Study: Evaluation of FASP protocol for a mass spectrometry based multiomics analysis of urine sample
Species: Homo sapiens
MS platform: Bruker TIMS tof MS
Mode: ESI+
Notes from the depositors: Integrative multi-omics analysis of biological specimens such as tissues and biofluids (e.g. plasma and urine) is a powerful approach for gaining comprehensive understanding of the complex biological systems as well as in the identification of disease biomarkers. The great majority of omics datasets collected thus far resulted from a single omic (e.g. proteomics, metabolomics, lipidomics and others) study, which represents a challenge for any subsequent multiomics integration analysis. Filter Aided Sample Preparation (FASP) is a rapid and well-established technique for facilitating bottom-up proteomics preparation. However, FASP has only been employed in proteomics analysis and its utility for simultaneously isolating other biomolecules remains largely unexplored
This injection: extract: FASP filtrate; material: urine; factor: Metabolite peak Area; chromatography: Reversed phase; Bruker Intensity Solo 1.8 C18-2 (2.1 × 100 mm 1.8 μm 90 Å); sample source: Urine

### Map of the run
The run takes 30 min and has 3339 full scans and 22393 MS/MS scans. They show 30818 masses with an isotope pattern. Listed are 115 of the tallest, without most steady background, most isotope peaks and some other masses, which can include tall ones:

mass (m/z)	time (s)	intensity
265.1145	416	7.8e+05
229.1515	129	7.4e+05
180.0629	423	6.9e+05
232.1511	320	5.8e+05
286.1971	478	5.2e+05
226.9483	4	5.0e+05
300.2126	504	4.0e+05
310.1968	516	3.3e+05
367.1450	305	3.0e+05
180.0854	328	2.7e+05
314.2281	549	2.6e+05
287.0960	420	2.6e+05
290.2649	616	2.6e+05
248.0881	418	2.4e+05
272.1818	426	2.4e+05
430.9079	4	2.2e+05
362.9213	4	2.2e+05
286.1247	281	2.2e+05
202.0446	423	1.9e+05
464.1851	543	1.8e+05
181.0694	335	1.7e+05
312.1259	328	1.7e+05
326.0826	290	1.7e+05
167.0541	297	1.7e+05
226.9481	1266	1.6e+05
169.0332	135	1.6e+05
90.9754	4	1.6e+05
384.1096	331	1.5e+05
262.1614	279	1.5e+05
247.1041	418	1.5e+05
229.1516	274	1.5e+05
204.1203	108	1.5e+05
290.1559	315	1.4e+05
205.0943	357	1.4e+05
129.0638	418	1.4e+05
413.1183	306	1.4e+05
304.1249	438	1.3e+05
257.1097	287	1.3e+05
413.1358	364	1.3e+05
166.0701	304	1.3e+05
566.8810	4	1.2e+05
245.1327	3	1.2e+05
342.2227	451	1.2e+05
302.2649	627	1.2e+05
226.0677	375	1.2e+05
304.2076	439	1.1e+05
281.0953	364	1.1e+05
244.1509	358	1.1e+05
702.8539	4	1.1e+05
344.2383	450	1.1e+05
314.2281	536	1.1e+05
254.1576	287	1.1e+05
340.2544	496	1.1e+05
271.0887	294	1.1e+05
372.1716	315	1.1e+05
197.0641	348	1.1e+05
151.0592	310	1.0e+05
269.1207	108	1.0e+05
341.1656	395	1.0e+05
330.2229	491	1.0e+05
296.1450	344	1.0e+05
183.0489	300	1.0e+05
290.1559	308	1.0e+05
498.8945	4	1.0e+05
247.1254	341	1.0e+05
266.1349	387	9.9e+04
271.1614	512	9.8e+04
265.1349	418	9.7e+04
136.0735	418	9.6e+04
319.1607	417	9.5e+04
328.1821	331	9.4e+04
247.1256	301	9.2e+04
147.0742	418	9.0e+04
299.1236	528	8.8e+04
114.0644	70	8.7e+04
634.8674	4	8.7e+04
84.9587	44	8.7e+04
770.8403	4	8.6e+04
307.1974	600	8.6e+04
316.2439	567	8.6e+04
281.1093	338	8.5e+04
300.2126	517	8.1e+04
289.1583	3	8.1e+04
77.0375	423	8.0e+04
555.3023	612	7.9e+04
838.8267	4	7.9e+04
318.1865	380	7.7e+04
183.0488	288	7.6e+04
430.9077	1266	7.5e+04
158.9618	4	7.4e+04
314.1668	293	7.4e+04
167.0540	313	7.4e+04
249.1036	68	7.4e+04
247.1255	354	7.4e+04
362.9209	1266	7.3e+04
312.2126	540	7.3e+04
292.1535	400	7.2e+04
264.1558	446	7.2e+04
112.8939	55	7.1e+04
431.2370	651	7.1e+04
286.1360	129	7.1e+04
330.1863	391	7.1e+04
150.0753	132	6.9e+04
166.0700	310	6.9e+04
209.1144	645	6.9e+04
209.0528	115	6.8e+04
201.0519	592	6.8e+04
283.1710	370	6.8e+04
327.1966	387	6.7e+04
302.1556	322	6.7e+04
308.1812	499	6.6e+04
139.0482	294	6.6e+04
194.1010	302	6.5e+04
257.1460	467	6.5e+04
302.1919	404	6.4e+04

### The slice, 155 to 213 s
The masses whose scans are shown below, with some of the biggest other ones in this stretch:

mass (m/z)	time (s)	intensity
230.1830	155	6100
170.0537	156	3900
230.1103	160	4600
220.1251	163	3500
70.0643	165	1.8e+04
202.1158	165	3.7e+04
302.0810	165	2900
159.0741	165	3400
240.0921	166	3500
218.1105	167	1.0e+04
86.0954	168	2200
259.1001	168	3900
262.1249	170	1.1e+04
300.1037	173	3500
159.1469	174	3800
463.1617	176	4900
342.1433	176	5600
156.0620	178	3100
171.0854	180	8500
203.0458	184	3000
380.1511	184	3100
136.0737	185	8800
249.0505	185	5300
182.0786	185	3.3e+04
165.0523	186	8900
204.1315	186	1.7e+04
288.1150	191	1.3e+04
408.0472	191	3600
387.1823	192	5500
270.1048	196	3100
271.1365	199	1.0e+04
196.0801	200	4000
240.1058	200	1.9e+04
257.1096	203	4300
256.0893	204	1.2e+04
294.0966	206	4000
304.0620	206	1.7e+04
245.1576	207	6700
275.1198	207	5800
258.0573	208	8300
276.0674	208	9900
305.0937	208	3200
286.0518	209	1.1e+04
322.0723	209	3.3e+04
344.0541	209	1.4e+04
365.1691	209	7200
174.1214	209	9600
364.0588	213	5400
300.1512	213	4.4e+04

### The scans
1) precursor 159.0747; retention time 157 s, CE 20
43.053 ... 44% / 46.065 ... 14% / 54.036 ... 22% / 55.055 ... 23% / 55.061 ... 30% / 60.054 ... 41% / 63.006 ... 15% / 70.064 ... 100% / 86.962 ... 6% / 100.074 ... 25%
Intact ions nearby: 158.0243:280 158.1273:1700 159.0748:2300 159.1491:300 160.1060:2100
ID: Small ions: 70.064 C4H8N+, 46.065 C2H8N+, 43.053 C3H7+.

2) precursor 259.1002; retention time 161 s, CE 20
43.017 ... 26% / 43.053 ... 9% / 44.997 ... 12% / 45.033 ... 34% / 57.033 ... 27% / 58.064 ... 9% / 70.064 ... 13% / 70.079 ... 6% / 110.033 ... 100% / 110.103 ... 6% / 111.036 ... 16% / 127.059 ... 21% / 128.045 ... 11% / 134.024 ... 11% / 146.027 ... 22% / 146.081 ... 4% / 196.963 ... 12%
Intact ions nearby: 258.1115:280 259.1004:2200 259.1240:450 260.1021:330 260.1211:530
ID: Tentatively Acadesine, NC(=O)c1ncn(C2OC(CO)C(O)C2O)c1N (C9H14N4O5, [M+H]+). This scan alone may not settle the call. Estimated probability 0.56.
Chance of each structure for C9H14N4O5 [M+H]+: 0.56 Acadesine, NC(=O)c1ncn(C2OC(CO)C(O)C2O)c1N; 0.03 NC(=O)c1c(N)ncn1C1OC(CO)C(O)C1O; 0.41 other
Fragment ions: 134.024 C7H4NO2+; 128.045 C4H6N3O2+; 110.033 C4H4N3O+; 70.064 C4H8N+; 58.064 C3H8N+; 57.033 C3H5O+; 45.033 C2H5O+; 44.997 CHO2+; 43.053 C3H7+; 43.017 C2H3O+

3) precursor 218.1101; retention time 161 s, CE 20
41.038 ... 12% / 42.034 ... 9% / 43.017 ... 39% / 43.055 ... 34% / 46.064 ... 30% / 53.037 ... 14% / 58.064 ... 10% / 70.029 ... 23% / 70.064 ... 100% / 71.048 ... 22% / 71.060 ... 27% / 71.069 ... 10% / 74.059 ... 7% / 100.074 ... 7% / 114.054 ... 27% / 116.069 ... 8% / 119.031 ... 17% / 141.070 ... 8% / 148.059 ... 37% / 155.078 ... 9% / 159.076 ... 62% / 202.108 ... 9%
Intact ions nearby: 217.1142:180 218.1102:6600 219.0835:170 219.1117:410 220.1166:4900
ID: [M+H]+ of C8H15N3O4, probably Acetylcitrulline, CC(=O)NC(CCCNC(N)=O)C(=O)O. Estimated probability 0.71. Likely class: Carboxylic acids and derivatives.
Chance of each structure for C8H15N3O4 [M+H]+: 0.71 Acetylcitrulline, CC(=O)NC(CCCNC(N)=O)C(=O)O; 0.29 other
Fragment ions: 159.076 C6H11N2O3+ (piece *C(CCCNC(N)=O)C(=O)O); 148.059 C5H10NO4+; 116.069 C5H10NO2+; 114.054 C5H8NO2+; 100.074 C5H10NO+; 74.059 C3H8NO+; 71.060 C3H7N2+; 71.048 C4H7O+; 70.064 C4H8N+; 70.029 C3H4NO+; 58.064 C3H8N+; 53.037 C4H5+; 46.064 C2H8N+; 43.055 C3H7+; 43.017 C2H3O+; 42.034 C2H4N+; 41.038 C3H5+

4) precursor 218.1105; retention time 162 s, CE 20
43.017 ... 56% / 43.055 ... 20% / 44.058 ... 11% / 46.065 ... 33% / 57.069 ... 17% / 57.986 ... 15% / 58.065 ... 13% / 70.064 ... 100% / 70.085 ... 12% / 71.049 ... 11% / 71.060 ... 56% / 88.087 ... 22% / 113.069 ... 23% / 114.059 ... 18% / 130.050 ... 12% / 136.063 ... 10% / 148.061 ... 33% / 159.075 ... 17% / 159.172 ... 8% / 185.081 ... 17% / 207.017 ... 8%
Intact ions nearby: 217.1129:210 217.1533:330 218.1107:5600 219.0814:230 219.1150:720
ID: Tentatively Acetylcitrulline, CC(=O)NC(CCCNC(N)=O)C(=O)O (C8H15N3O4, [M+H]+). Estimated probability 0.69.
Chance of each structure for C8H15N3O4 [M+H]+: 0.69 Acetylcitrulline, CC(=O)NC(CCCNC(N)=O)C(=O)O; 0.31 other
Fragment ions: 159.075 C6H11N2O3+; 148.061 C5H10NO4+; 130.050 C5H8NO3+; 113.069 C5H9N2O+; 88.087 C3H10N3+; 71.060 C3H7N2+; 71.049 C4H7O+; 70.064 C4H8N+; 58.065 C3H8N+; 57.069 C4H9+; 46.065 C2H8N+; 43.055 C3H7+; 43.017 C2H3O+

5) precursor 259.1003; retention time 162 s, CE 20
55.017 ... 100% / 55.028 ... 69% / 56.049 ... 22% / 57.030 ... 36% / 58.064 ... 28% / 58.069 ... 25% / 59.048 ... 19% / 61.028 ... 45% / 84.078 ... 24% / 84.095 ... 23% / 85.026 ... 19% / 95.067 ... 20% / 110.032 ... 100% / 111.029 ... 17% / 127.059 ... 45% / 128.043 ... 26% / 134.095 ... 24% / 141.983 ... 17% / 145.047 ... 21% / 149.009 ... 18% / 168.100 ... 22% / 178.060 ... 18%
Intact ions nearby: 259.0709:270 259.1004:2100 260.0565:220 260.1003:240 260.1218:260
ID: Tentatively Acadesine, NC(=O)c1ncn(C2OC(CO)C(O)C2O)c1N or a related isomer (C9H14N4O5, [M+H]+). Estimated probability 0.55.
Chance of each structure for C9H14N4O5 [M+H]+: 0.34 Acadesine, NC(=O)c1ncn(C2OC(CO)C(O)C2O)c1N; 0.66 other
Fragment ions: 178.060 C8H8N3O2+; 128.043 C4H6N3O2+; 127.059 C4H7N4O+; 61.028 C2H5O2+; 59.048 C3H7O+; 58.064 C3H8N+; 56.049 C3H6N+; 55.028 C2H3N2+; 55.017 C3H3O+

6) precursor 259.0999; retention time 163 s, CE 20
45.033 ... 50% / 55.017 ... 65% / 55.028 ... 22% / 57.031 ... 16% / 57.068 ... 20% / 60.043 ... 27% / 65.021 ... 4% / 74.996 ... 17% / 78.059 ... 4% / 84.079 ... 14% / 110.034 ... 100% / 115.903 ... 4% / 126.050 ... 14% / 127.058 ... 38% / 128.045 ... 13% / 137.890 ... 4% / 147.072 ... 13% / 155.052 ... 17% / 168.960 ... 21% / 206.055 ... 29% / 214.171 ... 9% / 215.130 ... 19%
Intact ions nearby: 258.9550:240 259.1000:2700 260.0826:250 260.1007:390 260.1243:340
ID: Tentatively Acadesine, NC(=O)c1ncn(C2OC(CO)C(O)C2O)c1N (C9H14N4O5, [M+H]+). This scan alone may not settle the call. Estimated probability 0.53.
Chance of each structure for C9H14N4O5 [M+H]+: 0.53 Acadesine, NC(=O)c1ncn(C2OC(CO)C(O)C2O)c1N; 0.47 other
Fragment ions: 206.055 C9H8N3O3+; 128.045 C4H6N3O2+; 110.034 C4H4N3O+; 84.079 C5H10N+; 57.068 C4H9+; 55.028 C2H3N2+; 55.017 C3H3O+; 45.033 C2H5O+

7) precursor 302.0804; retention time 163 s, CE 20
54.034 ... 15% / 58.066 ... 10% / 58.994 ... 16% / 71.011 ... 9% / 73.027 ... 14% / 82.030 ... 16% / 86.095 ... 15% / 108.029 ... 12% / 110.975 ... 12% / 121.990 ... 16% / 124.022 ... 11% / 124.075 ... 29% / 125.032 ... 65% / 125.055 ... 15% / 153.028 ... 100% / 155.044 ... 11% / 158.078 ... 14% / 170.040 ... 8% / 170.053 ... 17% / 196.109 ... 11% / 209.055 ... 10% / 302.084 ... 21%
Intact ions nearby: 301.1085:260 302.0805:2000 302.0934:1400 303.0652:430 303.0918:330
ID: Small ions: 86.095 C5H12N+, 82.030 C4H4NO+, 73.027 C3H5O2+, 71.011 C3H3O2+, 58.066 C3H8N+, 54.034 C3H4N+.

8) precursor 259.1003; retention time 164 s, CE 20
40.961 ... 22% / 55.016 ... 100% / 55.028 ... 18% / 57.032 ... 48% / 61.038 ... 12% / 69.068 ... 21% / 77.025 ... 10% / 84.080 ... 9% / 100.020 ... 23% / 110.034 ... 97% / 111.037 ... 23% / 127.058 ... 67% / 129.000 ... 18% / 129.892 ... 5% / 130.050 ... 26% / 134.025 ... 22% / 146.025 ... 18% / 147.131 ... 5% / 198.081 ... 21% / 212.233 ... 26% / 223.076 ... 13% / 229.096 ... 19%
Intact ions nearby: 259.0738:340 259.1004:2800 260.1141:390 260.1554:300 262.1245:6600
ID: Ion formula probably C9H15N4O5+. Estimated probability 0.63.
Chance of each structure for C9H14N4O5 [M+H]+: 0.22 Acadesine, NC(=O)c1ncn(C2OC(CO)C(O)C2O)c1N; 0.78 other
Fragment ions: 130.050 C5H8NO3+; 110.034 C4H4N3O+; 84.080 C5H10N+; 69.068 C5H9+; 57.032 C3H5O+; 55.028 C2H3N2+

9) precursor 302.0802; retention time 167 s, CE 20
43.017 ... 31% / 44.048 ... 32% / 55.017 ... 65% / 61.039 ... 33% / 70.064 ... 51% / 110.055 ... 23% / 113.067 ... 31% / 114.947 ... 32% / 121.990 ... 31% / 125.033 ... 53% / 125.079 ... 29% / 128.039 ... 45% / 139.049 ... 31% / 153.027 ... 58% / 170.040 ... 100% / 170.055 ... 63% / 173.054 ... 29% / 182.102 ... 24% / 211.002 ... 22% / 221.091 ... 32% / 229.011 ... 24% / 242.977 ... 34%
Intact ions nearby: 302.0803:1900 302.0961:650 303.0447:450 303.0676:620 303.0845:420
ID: Losses from the precursor: C5H8O4 to 170.040. Small ions: 70.064 C4H8N+, 55.017 C3H3O+, 44.048 C2H6N+, 43.017 C2H3O+.

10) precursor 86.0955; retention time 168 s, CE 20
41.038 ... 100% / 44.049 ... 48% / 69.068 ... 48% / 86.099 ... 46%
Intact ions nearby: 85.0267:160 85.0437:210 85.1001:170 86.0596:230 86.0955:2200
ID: C5H12N+; most likely C5H11N as [M+H]+. No structure assigned. Estimated probability 0.85.
Chance of each structure for C5H11N [M+H]+: 0.08 Piperidine, C1CCNCC1; 0.08 2-Methylpyrrolidine, CC1CCCN1; 0.84 other
Fragment ions: 69.068 C5H9+; 44.049 C2H6N+; 41.038 C3H5+

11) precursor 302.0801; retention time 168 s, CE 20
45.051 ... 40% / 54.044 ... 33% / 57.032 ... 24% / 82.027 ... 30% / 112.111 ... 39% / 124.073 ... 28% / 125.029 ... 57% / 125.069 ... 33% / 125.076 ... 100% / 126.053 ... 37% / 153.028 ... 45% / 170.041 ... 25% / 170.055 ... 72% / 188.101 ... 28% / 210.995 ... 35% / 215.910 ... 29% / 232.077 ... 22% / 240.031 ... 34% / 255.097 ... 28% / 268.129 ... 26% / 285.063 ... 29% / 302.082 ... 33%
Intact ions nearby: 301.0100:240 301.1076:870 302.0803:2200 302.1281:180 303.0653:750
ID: Losses from the precursor: C5H8O4 to 170.041. Small ions: 112.111 C7H14N+, 57.032 C3H5O+.

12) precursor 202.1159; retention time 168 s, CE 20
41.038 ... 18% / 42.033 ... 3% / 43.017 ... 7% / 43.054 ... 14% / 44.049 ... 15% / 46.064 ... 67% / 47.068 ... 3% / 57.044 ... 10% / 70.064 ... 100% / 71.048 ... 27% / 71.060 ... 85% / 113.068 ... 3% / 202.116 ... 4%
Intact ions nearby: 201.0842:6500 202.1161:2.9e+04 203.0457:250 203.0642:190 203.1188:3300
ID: C8H16N3O3+; most likely C8H15N3O3 as [M+H]+. No structure assigned. Estimated probability 0.97.
Chance of each structure for C8H15N3O3 [M+H]+: 0.35 2-Oxo-5-(3,3-dimethylguanidine-1-yl)pentanoic acid, CN(C)C(N)=NCCCC(=O)C(=O)O; 0.26 5-(3,3'-dimethylguanidino)-2-oxopentanoate, CN=C(NC)NCCCC(=O)C(=O)O; 0.05 CN(C)NC=NCCCC(=O)C(=O)O; 0.34 other
Fragment ions: 202.116 C8H16N3O3+ precursor; 71.060 C3H7N2+; 71.048 C4H7O+; 70.064 C4H8N+; 57.044 C2H5N2+; 46.064 C2H8N+; 44.049 C2H6N+; 43.054 C3H7+; 43.017 C2H3O+; 41.038 C3H5+

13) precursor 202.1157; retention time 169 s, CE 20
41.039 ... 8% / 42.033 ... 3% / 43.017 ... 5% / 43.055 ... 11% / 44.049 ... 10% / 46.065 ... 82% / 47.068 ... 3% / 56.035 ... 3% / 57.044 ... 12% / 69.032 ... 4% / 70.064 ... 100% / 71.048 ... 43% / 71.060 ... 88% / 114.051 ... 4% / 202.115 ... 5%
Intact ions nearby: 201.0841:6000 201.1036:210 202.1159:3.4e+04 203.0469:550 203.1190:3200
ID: C8H16N3O3+; most likely C8H15N3O3 as [M+H]+. No structure assigned. Estimated probability 0.97.
Chance of each structure for C8H15N3O3 [M+H]+: 0.34 2-Oxo-5-(3,3-dimethylguanidine-1-yl)pentanoic acid, CN(C)C(N)=NCCCC(=O)C(=O)O; 0.26 5-(3,3'-dimethylguanidino)-2-oxopentanoate, CN=C(NC)NCCCC(=O)C(=O)O; 0.05 CN(C)NC=NCCCC(=O)C(=O)O; 0.35 other
Fragment ions: 202.115 C8H16N3O3+ precursor; 71.060 C3H7N2+; 71.048 C4H7O+; 70.064 C4H8N+; 69.032 C4H5O+; 57.044 C2H5N2+; 46.065 C2H8N+; 44.049 C2H6N+; 43.055 C3H7+; 43.017 C2H3O+; 41.039 C3H5+

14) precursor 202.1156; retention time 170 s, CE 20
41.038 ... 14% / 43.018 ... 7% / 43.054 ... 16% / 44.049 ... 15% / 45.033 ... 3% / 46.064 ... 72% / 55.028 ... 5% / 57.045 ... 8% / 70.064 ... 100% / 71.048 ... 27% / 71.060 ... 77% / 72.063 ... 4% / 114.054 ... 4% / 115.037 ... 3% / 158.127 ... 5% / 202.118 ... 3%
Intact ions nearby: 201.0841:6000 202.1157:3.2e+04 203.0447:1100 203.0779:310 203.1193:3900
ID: C8H16N3O3+; most likely C8H15N3O3 as [M+H]+. No structure assigned. Estimated probability 0.96. Likely class: Carboxylic acids and derivatives.
Chance of each structure for C8H15N3O3 [M+H]+: 0.34 2-Oxo-5-(3,3-dimethylguanidine-1-yl)pentanoic acid, CN(C)C(N)=NCCCC(=O)C(=O)O; 0.26 5-(3,3'-dimethylguanidino)-2-oxopentanoate, CN=C(NC)NCCCC(=O)C(=O)O; 0.05 CN(C)NC=NCCCC(=O)C(=O)O; 0.35 other
Fragment ions: 202.118 C8H16N3O3+ precursor; 158.127 C7H16N3O+; 114.054 C5H8NO2+; 71.060 C3H7N2+; 71.048 C4H7O+; 70.064 C4H8N+; 57.045 C2H5N2+; 55.028 C2H3N2+; 46.064 C2H8N+; 44.049 C2H6N+; 43.054 C3H7+; 43.018 C2H3O+; 41.038 C3H5+

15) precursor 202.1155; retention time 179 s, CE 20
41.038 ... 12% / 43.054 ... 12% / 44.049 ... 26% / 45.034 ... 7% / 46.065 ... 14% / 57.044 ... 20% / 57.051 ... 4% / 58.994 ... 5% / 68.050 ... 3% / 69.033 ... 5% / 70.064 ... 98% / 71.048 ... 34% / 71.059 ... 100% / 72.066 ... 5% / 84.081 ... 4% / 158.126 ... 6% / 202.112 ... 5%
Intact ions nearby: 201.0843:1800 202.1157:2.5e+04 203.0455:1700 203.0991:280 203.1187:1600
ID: C8H16N3O3+; most likely C8H15N3O3 as [M+H]+. No structure assigned. Estimated probability 0.97.
Chance of each structure for C8H15N3O3 [M+H]+: 0.34 2-Oxo-5-(3,3-dimethylguanidine-1-yl)pentanoic acid, CN(C)C(N)=NCCCC(=O)C(=O)O; 0.26 5-(3,3'-dimethylguanidino)-2-oxopentanoate, CN=C(NC)NCCCC(=O)C(=O)O; 0.05 CN(C)NC=NCCCC(=O)C(=O)O; 0.35 other
Fragment ions: 71.059 C3H7N2+; 71.048 C4H7O+; 70.064 C4H8N+; 69.033 C4H5O+; 57.044 C2H5N2+; 46.065 C2H8N+; 45.034 C2H5O+; 44.049 C2H6N+; 43.054 C3H7+; 41.038 C3H5+

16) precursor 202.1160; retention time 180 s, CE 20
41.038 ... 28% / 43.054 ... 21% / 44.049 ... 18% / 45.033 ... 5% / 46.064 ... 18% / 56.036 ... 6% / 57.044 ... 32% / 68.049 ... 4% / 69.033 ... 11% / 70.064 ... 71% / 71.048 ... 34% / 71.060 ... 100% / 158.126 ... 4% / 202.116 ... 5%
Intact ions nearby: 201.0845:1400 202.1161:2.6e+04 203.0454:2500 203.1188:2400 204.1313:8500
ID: C8H16N3O3+; most likely C8H15N3O3 as [M+H]+. No structure assigned. Estimated probability 0.98. Likely class: Carboxylic acids and derivatives.
Chance of each structure for C8H15N3O3 [M+H]+: 0.35 2-Oxo-5-(3,3-dimethylguanidine-1-yl)pentanoic acid, CN(C)C(N)=NCCCC(=O)C(=O)O; 0.26 5-(3,3'-dimethylguanidino)-2-oxopentanoate, CN=C(NC)NCCCC(=O)C(=O)O; 0.05 CN(C)NC=NCCCC(=O)C(=O)O; 0.34 other
Fragment ions: 202.116 C8H16N3O3+ precursor; 71.060 C3H7N2+; 71.048 C4H7O+; 70.064 C4H8N+; 69.033 C4H5O+; 57.044 C2H5N2+; 46.064 C2H8N+; 45.033 C2H5O+; 44.049 C2H6N+; 43.054 C3H7+; 41.038 C3H5+

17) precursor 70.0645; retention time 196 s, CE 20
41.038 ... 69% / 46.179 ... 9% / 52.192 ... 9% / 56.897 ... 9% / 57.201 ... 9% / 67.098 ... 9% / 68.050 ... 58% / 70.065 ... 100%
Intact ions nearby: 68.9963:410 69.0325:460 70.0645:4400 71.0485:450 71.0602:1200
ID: Ion formula C4H8N+; adduct and structure open. May be an in-source fragment.

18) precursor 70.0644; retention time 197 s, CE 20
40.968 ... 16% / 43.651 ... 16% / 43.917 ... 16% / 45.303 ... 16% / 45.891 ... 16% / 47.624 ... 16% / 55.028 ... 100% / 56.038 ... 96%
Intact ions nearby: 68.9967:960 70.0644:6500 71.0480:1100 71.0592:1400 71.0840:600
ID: Ion formula C4H8N+; adduct and structure open. This scan alone may not settle the call. Some main peaks are unassigned, so the spectrum may be mixed.

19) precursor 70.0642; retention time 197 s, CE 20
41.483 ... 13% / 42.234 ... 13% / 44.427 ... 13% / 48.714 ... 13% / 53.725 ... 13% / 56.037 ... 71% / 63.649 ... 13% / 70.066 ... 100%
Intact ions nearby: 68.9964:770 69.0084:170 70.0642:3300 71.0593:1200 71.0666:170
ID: Ion formula C4H8N+; adduct and structure open. This scan alone may not settle the call. Some main peaks are unassigned, so the spectrum may be mixed.

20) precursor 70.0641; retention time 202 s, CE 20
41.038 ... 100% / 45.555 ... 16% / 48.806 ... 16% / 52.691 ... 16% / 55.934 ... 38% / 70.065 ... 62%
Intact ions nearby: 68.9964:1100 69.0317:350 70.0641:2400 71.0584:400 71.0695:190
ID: Ion formula C4H8N+; adduct and structure open. This scan alone may not settle the call. Estimated probability 0.91.
Fragment ions: 70.065 C4H8N+ precursor; 41.038 C3H5+

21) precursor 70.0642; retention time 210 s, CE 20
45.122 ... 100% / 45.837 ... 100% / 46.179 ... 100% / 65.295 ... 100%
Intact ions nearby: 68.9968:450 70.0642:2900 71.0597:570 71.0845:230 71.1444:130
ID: Ion formula C4H8N+; adduct and structure open. This scan alone may not settle the call. Some main peaks are unassigned, so the spectrum may be mixed.

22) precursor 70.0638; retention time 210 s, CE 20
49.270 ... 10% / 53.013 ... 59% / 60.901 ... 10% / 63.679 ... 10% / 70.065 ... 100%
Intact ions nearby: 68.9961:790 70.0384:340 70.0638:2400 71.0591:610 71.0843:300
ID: Ion formula C4H8N+; adduct and structure open. This scan alone may not settle the call.

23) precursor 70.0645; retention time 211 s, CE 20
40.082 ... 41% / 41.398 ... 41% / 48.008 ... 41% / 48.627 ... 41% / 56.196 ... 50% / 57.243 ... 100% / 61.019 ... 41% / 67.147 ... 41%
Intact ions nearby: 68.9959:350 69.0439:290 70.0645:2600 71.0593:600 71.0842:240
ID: Ion formula C4H8N+; adduct and structure open. This scan alone may not settle the call. Some main peaks are unassigned, so the spectrum may be mixed.

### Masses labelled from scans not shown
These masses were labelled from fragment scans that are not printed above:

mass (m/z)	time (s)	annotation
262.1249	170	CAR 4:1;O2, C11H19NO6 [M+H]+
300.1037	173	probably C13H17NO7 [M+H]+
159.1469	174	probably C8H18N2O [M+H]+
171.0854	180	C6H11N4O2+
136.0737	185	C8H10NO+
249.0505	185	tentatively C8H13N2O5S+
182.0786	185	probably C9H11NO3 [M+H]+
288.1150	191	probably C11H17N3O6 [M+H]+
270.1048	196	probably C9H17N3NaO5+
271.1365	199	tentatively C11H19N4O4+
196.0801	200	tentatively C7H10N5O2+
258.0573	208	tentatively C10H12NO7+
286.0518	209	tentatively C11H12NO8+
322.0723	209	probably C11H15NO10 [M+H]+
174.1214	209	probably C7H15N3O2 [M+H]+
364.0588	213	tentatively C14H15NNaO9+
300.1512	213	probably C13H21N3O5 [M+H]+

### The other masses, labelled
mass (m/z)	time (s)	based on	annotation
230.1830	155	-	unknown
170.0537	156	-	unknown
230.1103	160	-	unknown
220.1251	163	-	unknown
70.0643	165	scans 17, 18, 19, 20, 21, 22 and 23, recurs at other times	probably C4H8N+ (perhaps background, or a peak's tail)
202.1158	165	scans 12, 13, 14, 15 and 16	probably C8H15N3O3 [M+H]+
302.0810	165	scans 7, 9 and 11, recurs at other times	unknown (perhaps background, or a peak's tail)
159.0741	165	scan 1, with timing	probably an in-source fragment of the molecule that gives 218.1105 (likely Acetylcitrulline)
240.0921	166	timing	probably [M+Na]+ of the molecule that gives 218.1105 (likely Acetylcitrulline)
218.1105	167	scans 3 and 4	likely Acetylcitrulline, C8H15N3O4 [M+H]+
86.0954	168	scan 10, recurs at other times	probably C5H11N [M+H]+ (perhaps background, or a peak's tail)
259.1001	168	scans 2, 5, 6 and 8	tentatively Acadesine, C9H14N4O5 [M+H]+
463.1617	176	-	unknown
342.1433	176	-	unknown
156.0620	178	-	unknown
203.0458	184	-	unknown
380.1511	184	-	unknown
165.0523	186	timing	probably [M+H-NH3]+ of the molecule that gives 182.0786 (C9H11NO3)
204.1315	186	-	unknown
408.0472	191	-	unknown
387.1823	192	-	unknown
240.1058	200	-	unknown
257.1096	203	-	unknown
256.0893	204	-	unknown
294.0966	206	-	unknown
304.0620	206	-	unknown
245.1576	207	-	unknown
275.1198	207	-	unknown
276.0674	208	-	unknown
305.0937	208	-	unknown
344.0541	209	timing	probably [M+Na]+ of the molecule that gives 322.0723 (C11H15NO10)
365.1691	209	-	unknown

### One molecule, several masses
- At 167 s, 3 masses probably come from one molecule, likely Acetylcitrulline (C8H15N3O4): 218.1105 [M+H]+, 240.0921 [M+Na]+ and 159.0741 fragment.
- At 185 s, 2 masses probably come from one molecule, C9H11NO3: 182.0786 [M+H]+ and 165.0523 [M+H-NH3]+.
- At 209 s, 2 masses probably come from one molecule, C11H15NO10: 322.0723 [M+H]+ and 344.0541 [M+Na]+.